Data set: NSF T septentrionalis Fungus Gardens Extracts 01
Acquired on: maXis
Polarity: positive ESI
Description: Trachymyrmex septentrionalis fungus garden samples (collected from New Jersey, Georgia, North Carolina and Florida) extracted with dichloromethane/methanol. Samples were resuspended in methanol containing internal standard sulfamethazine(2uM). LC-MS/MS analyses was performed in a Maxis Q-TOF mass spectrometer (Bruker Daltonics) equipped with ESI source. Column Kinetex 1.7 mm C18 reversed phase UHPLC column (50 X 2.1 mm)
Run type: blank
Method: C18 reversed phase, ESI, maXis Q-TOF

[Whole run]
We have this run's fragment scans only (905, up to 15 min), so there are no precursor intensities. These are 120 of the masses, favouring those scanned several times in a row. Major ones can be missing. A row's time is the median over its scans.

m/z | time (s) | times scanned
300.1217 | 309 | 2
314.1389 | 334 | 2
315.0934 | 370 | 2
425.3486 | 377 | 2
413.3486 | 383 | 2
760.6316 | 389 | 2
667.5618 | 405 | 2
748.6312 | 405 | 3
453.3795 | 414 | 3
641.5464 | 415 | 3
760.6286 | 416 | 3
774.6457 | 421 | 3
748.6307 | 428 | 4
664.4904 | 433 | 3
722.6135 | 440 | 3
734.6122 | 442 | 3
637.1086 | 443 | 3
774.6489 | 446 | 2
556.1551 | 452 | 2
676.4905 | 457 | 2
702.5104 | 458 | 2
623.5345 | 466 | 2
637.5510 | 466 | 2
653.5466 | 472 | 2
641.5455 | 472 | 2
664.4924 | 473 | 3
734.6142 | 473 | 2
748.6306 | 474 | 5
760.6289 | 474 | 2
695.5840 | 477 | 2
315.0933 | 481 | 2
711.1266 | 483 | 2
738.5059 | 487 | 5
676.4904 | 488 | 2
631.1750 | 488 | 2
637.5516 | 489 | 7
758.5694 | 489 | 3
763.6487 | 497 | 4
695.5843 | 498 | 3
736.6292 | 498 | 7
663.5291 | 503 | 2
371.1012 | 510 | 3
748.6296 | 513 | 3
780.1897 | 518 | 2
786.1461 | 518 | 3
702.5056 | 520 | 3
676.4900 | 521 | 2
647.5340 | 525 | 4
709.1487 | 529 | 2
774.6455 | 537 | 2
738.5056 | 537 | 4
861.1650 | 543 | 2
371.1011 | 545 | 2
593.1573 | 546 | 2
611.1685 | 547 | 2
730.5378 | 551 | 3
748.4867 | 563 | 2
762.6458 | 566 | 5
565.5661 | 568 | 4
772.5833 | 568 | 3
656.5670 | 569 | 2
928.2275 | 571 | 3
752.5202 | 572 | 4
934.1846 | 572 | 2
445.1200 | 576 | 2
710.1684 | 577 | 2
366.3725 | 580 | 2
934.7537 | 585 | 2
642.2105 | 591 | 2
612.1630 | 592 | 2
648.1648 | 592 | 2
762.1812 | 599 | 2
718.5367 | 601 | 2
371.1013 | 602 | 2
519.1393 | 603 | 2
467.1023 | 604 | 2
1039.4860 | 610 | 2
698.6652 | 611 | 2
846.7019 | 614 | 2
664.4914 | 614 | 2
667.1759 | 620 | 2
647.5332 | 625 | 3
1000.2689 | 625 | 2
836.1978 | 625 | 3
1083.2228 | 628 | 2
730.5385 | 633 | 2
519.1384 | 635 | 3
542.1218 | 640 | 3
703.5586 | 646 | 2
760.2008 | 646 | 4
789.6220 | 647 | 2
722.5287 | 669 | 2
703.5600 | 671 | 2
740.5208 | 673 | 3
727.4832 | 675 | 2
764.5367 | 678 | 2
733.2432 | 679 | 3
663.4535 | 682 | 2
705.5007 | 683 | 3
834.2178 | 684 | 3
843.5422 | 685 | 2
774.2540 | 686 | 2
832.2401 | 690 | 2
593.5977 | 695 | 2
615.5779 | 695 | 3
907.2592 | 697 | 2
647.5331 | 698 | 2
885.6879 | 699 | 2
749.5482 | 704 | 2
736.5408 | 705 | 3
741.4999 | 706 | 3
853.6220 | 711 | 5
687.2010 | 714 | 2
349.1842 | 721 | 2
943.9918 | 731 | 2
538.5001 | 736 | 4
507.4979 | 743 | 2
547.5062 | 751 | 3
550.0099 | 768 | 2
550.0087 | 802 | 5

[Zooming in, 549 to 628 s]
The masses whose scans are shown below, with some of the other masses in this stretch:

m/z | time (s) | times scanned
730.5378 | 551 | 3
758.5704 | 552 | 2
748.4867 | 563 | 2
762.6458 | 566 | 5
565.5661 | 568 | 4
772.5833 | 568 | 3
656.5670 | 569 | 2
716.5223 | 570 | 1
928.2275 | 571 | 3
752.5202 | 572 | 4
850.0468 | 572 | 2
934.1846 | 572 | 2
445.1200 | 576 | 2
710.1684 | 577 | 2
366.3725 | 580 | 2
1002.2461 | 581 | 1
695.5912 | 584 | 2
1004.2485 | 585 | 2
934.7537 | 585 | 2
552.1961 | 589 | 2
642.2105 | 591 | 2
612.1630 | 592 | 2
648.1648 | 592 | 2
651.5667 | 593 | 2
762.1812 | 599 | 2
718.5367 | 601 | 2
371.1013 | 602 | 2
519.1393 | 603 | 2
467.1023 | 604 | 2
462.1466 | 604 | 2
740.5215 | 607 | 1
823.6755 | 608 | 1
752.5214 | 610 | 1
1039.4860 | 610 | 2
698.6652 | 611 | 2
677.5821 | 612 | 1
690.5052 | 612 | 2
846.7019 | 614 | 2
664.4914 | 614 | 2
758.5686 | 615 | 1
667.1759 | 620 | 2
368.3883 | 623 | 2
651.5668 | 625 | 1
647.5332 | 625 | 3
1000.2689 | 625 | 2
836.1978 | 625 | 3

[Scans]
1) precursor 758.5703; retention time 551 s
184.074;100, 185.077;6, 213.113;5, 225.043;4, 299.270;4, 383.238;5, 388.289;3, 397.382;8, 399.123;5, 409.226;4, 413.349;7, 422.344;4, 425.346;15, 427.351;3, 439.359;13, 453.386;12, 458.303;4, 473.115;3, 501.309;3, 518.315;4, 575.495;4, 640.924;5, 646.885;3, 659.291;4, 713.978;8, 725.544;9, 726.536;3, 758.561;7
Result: [M+H]+ of PC 34:2, C42H80NO8P (rule-based lipid annotation).
Peak assignments:
758.561: C42H81NO8P+ (precursor)
397.382: C29H49+
383.238: C28H31O+

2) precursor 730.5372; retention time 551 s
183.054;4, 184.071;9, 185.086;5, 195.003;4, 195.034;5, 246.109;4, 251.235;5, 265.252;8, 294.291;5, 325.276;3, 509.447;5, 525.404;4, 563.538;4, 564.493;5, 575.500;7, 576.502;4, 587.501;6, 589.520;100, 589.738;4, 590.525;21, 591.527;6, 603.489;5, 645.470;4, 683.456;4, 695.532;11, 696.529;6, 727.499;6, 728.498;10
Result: Ion formula C40H77NO8P+; adduct and structure open. (p = 0.99).
Peak assignments:
603.489: C38H68O3P+
589.520: C38H69O4+
587.501: C38H67O4+
563.538: C37H71O3+
265.252: C18H33O+
246.109: C7H21NO6P+

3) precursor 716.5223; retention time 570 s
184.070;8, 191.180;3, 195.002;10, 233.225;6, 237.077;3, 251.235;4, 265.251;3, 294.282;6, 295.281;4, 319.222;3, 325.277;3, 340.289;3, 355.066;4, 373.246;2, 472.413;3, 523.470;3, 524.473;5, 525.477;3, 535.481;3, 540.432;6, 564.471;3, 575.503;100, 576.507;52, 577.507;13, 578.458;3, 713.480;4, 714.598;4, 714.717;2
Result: Ion formula C39H75NO8P+; adduct and structure open. (p = 1.00). Likely class: Glycerophospholipids.
Peak assignments:
575.503: C37H67O4+

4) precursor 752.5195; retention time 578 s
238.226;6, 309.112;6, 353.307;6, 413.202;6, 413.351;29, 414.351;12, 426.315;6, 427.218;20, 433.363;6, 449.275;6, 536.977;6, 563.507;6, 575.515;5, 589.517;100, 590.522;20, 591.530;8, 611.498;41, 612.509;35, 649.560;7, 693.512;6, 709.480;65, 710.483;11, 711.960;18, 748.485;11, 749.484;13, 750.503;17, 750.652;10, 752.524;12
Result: C40H76NNaO8P+; most likely C40H76NO8P as [M+Na]+. No structure assigned. (p = 0.74). Likely class: Glycerophospholipids.
Peak assignments:
752.524: C40H76NNaO8P+ (precursor)
709.480: C38H71NaO8P+ (C2H5N lost)
611.498: C38H68NaO4+
591.530: C36H72NaO4+
433.363: C26H50NaO3+

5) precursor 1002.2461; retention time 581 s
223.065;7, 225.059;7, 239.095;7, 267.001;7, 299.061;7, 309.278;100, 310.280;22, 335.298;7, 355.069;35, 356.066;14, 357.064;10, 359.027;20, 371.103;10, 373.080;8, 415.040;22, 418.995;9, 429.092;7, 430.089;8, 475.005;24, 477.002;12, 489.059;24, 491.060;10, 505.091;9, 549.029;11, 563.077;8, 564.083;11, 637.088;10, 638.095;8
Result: Likely siloxane background ion. This scan alone may not settle the call. (p = 0.93)

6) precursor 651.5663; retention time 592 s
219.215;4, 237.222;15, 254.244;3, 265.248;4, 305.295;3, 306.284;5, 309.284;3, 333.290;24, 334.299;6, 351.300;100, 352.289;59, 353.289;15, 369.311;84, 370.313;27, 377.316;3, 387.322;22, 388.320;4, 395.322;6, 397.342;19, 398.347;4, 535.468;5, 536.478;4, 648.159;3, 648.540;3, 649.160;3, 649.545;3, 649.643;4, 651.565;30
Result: C39H75N2O5+; most likely C39H74N2O5 as [M+H]+. No structure assigned. (p = 0.98). Likely class: Carboxylic acids and derivatives.
Ranked candidates for C39H74N2O5 [M+H]+:
CCCCCCCCC=CCCCCCCCC(=O)OC(CCCCCCCCCCCCC)CC(=O)NC(CCCN)C(=O)O (in silico), p=8%
CCCCCCCCC=CCCCCCCCC(=O)OC(CCCCCCCC)CCCCCCC(=O)NC(CCCN)C(=O)O, p=7%
other, p=85%
Peak assignments:
651.565: C39H75N2O5+ (precursor)
397.342: C23H45N2O3+
387.322: C21H43N2O4+
369.311: C21H41N2O3+
351.300: C21H39N2O2+
333.290: C21H37N2O+

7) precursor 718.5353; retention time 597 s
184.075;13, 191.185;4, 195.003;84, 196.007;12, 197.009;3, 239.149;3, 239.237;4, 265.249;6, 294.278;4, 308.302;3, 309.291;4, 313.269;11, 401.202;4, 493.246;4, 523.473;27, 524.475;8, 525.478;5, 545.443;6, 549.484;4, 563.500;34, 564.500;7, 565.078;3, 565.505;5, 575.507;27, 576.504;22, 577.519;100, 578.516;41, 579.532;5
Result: Tentative composition C39H77NO8P+. (p = 0.74). Likely class: Glycerophospholipids.
Peak assignments:
579.532: C37H71O4+
578.516: C36H68NO4+
577.519: C37H69O4+
564.500: C35H66NO4+
563.500: C36H67O4+
523.473: C33H63O4+
294.278: C19H36NO+
184.075: C12H10NO+

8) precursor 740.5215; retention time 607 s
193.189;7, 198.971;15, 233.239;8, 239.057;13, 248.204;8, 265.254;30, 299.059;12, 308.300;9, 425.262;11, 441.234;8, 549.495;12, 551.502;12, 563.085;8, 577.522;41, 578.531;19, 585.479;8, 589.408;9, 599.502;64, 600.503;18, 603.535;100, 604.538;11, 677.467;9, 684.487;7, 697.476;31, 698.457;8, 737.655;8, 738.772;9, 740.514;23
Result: Likely the lipid PE 34:1 (C39H76NO8P, [M+Na]+). Another ion of the same compound would help confirm this. (p = 0.87).
Peak assignments:
740.514: C39H76NNaO8P+ (precursor)
697.476: C37H71NaO8P+ (C2H5N lost)
599.502: C37H68NaO4+

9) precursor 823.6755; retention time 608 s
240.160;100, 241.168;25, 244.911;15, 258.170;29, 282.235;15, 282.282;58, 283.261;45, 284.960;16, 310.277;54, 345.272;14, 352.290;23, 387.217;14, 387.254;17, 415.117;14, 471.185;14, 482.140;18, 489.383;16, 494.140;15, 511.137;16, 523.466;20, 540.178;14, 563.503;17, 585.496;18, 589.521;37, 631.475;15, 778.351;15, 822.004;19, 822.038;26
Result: Tentative composition C48H91N2O8+.

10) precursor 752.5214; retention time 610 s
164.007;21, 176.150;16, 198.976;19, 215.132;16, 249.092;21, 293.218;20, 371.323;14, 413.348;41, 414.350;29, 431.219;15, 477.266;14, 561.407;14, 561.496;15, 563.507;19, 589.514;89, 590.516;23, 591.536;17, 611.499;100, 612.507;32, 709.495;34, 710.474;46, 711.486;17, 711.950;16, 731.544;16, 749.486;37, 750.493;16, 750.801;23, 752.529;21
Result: [M+H]+ of PE 37:5, C42H74NO8P (rule-based lipid annotation). Only the total of carbons and double bonds is known.
Peak assignments:
752.529: C42H75NO8P+ (precursor)
711.486: C39H70NO8P+•
710.474: C39H69NO8P+ (C3H6 lost)
591.536: C38H71O4+
563.507: C39H65NO+•
561.407: C34H58O4P+
431.219: C21H36O7P+
249.092: C17H13O2+

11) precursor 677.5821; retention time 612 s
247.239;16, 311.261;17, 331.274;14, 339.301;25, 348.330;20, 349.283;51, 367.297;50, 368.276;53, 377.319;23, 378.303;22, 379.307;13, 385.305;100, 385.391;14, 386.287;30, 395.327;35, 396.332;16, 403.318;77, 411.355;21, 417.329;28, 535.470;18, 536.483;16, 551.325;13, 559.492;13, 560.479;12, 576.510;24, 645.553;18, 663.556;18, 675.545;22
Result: [M+H]+ of C41H76N2O5; a weak lead is CCCCCC=CCC=CCCCCCCCCCC(=O)OC(CCCCCCCC)CCCCCCC(=O)NC(CCCN)C(=O)O or something close to it. This scan alone may not settle the call. (p = 0.51).
Ranked candidates for C41H76N2O5 [M+H]+:
CCCCCC=CCC=CCCCCCCCCCC(=O)OC(CCCCCCCC)CCCCCCC(=O)NC(CCCN)C(=O)O, p=22%
CCCCCC=CCC=CCCCCCCCCCC(=O)OC(CCCCCCC)CCCCCCCC(=O)NC(CCCN)C(=O)O (in silico), p=3%
other, p=75%
Peak assignments:
645.553: C40H73N2O4+ (CH4O lost)
576.510: C37H68O4+•
560.479: C36H64O4+•
535.470: C34H63O4+
403.318: C21H43N2O5+
395.327: C23H43N2O3+
385.305: C21H41N2O4+
379.307: C23H41NO3+•
367.297: C21H39N2O3+
349.283: C21H37N2O2+
339.301: C20H39N2O2+
331.274: C21H35N2O+
311.261: C22H33N+•
247.239: C13H31N2O2+

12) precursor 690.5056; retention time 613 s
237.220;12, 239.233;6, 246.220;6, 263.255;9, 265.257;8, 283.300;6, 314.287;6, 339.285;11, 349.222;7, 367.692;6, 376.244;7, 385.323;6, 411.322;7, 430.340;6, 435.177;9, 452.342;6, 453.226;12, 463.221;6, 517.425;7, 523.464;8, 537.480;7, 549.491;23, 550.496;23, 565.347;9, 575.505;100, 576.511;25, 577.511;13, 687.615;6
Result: Ion formula C37H73NO8P+; adduct and structure open. (p = 0.96).
Peak assignments:
550.496: C31H69NO4P+
411.322: C21H48O5P+
283.300: C19H39O+
246.220: C17H28N+
237.220: C16H29O+

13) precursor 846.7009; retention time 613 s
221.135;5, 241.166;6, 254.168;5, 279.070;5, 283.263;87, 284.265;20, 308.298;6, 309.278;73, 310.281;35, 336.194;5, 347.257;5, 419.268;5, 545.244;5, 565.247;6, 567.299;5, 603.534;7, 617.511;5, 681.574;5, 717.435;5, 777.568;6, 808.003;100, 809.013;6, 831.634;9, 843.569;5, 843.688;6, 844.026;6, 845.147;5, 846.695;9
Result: Tentative composition C48H96NO10+. (p = 0.76).
Peak assignments:
846.695: C48H96NO10+ (precursor)
347.257: C22H35O3+
336.194: C22H26NO2+
309.278: C20H37O2+
283.263: C18H35O2+
279.070: C10H15O9+

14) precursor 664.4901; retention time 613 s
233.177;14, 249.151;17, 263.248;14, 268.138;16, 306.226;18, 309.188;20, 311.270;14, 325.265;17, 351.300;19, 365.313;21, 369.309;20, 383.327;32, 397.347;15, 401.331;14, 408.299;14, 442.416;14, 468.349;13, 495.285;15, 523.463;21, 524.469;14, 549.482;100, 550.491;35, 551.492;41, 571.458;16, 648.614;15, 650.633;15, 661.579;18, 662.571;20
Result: Tentative composition C35H71NO8P+.

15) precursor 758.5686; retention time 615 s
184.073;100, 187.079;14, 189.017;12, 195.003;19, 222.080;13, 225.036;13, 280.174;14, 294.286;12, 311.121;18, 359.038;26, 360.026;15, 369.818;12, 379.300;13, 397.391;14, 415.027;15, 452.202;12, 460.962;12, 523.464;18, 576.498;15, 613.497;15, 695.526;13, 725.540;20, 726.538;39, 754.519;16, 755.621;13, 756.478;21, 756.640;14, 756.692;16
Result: PC 34:2, C42H80NO8P, [M+H]+; phosphatidylcholine by its class-specific fragments.
Peak assignments:
695.526: C40H74NO6P+•
613.497: C36H70O5P+
576.498: C36H66NO4+
379.300: C27H39O+
184.073: C5H15NO4P+

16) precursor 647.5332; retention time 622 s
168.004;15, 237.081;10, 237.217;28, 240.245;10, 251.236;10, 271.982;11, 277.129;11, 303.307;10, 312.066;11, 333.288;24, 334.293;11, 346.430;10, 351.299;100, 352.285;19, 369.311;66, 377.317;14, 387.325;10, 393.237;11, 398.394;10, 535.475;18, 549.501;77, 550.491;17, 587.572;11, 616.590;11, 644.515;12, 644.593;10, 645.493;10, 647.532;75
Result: C37H72N2NaO5+; most likely C37H72N2O5 as [M+Na]+. No structure assigned. (p = 0.92). Likely class: Carboxylic acids and derivatives. Another ion of the same compound would help confirm this.
Peak assignments:
647.532: C37H72N2NaO5+ (precursor)
393.237: C19H34N2NaO5+
377.317: C23H41N2O2+
352.285: C21H38NO3+
333.288: C19H38N2NaO+
251.236: C17H31O+

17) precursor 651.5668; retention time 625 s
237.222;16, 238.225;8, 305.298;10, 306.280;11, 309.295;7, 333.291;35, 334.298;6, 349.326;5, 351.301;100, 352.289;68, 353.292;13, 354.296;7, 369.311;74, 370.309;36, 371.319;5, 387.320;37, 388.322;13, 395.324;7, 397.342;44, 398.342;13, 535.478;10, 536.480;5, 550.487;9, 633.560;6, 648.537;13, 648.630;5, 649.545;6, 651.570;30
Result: C39H75N2O5+; most likely C39H74N2O5 as [M+H]+. No structure assigned. (p = 0.97). Likely class: Carboxylic acids and derivatives.
Ranked candidates for C39H74N2O5 [M+H]+:
CCCCCCCCC=CCCCCCCCC(=O)OC(CCCCCCCCCCCCC)CC(=O)NC(CCCN)C(=O)O (in silico), p=8%
CCCCCCCCC=CCCCCCCCC(=O)OC(CCCCCCCC)CCCCCCC(=O)NC(CCCN)C(=O)O, p=7%
other, p=85%
Peak assignments:
651.570: C39H75N2O5+ (precursor)
397.342: C23H45N2O3+
387.320: C21H43N2O4+
369.311: C21H41N2O3+
351.301: C21H39N2O2+
333.291: C21H37N2O+
306.280: C20H36NO+
237.222: C16H29O+

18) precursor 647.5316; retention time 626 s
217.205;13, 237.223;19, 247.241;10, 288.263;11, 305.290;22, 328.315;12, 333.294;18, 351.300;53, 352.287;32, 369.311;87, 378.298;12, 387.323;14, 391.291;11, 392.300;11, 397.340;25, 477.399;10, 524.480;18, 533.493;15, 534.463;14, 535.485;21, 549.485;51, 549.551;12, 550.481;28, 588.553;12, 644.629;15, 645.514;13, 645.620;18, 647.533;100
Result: C37H72N2NaO5+; most likely C37H72N2O5 as [M+Na]+. No structure assigned. (p = 0.90). Likely class: Carboxylic acids and derivatives. Another ion of the same compound would help confirm this.
Peak assignments:
647.533: C37H72N2NaO5+ (precursor)
533.493: C35H65O3+
397.340: C21H46N2NaO3+
391.291: C21H40N2NaO3+
378.298: C21H41NNaO3+
352.287: C24H36N2+•
351.300: C21H39N2O2+
247.241: C18H31+

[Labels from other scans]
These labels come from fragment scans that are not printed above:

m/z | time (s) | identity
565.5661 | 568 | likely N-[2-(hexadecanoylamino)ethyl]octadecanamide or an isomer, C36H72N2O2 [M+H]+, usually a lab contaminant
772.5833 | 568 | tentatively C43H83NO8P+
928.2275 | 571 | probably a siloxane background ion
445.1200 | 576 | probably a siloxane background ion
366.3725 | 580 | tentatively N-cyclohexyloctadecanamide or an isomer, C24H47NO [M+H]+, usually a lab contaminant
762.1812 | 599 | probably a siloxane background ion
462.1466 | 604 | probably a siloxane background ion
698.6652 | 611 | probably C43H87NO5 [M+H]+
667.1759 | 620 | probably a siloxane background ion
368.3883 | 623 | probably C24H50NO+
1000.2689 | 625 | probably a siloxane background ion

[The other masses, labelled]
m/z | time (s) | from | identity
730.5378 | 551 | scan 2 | C40H77NO8P+
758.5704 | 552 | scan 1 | PC 34:2, C42H80NO8P [M+H]+
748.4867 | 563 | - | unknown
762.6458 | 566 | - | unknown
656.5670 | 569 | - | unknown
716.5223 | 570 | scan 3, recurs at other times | C39H75NO8P+ (perhaps background, or a peak's tail)
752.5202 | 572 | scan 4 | probably C40H76NO8P [M+Na]+
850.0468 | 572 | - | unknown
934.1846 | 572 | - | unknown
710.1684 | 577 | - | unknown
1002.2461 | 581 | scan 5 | probably a siloxane background ion
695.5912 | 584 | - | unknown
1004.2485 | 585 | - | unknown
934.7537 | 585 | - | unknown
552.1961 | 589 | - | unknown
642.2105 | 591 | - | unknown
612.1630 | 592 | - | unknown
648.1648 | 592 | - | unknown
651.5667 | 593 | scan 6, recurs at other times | probably C39H74N2O5 [M+H]+ (perhaps background, or a peak's tail)
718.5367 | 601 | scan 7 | tentatively C39H77NO8P+
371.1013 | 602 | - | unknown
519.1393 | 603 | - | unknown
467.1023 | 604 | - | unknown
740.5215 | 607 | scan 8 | likely PE 34:1, C39H76NO8P [M+Na]+
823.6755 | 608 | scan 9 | tentatively C48H91N2O8+
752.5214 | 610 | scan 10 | PE 37:5, C42H74NO8P [M+H]+
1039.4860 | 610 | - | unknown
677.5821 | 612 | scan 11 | tentatively CCCCCC=CCC=CCCCCCCCCCC(=O)OC(CCCCCCCC)CCCCCCC(=O)NC(CCCN)C(=O)O or an isomer, C41H76N2O5 [M+H]+
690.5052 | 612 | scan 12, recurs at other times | C37H73NO8P+ (perhaps background, or a peak's tail)
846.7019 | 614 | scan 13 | tentatively C48H96NO10+
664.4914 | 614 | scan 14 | tentatively C35H71NO8P+
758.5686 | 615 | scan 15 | PC 34:2, C42H80NO8P [M+H]+
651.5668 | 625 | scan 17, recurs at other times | probably C39H74N2O5 [M+H]+ (perhaps background, or a peak's tail)
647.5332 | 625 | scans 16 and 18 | probably C37H72N2O5 [M+Na]+
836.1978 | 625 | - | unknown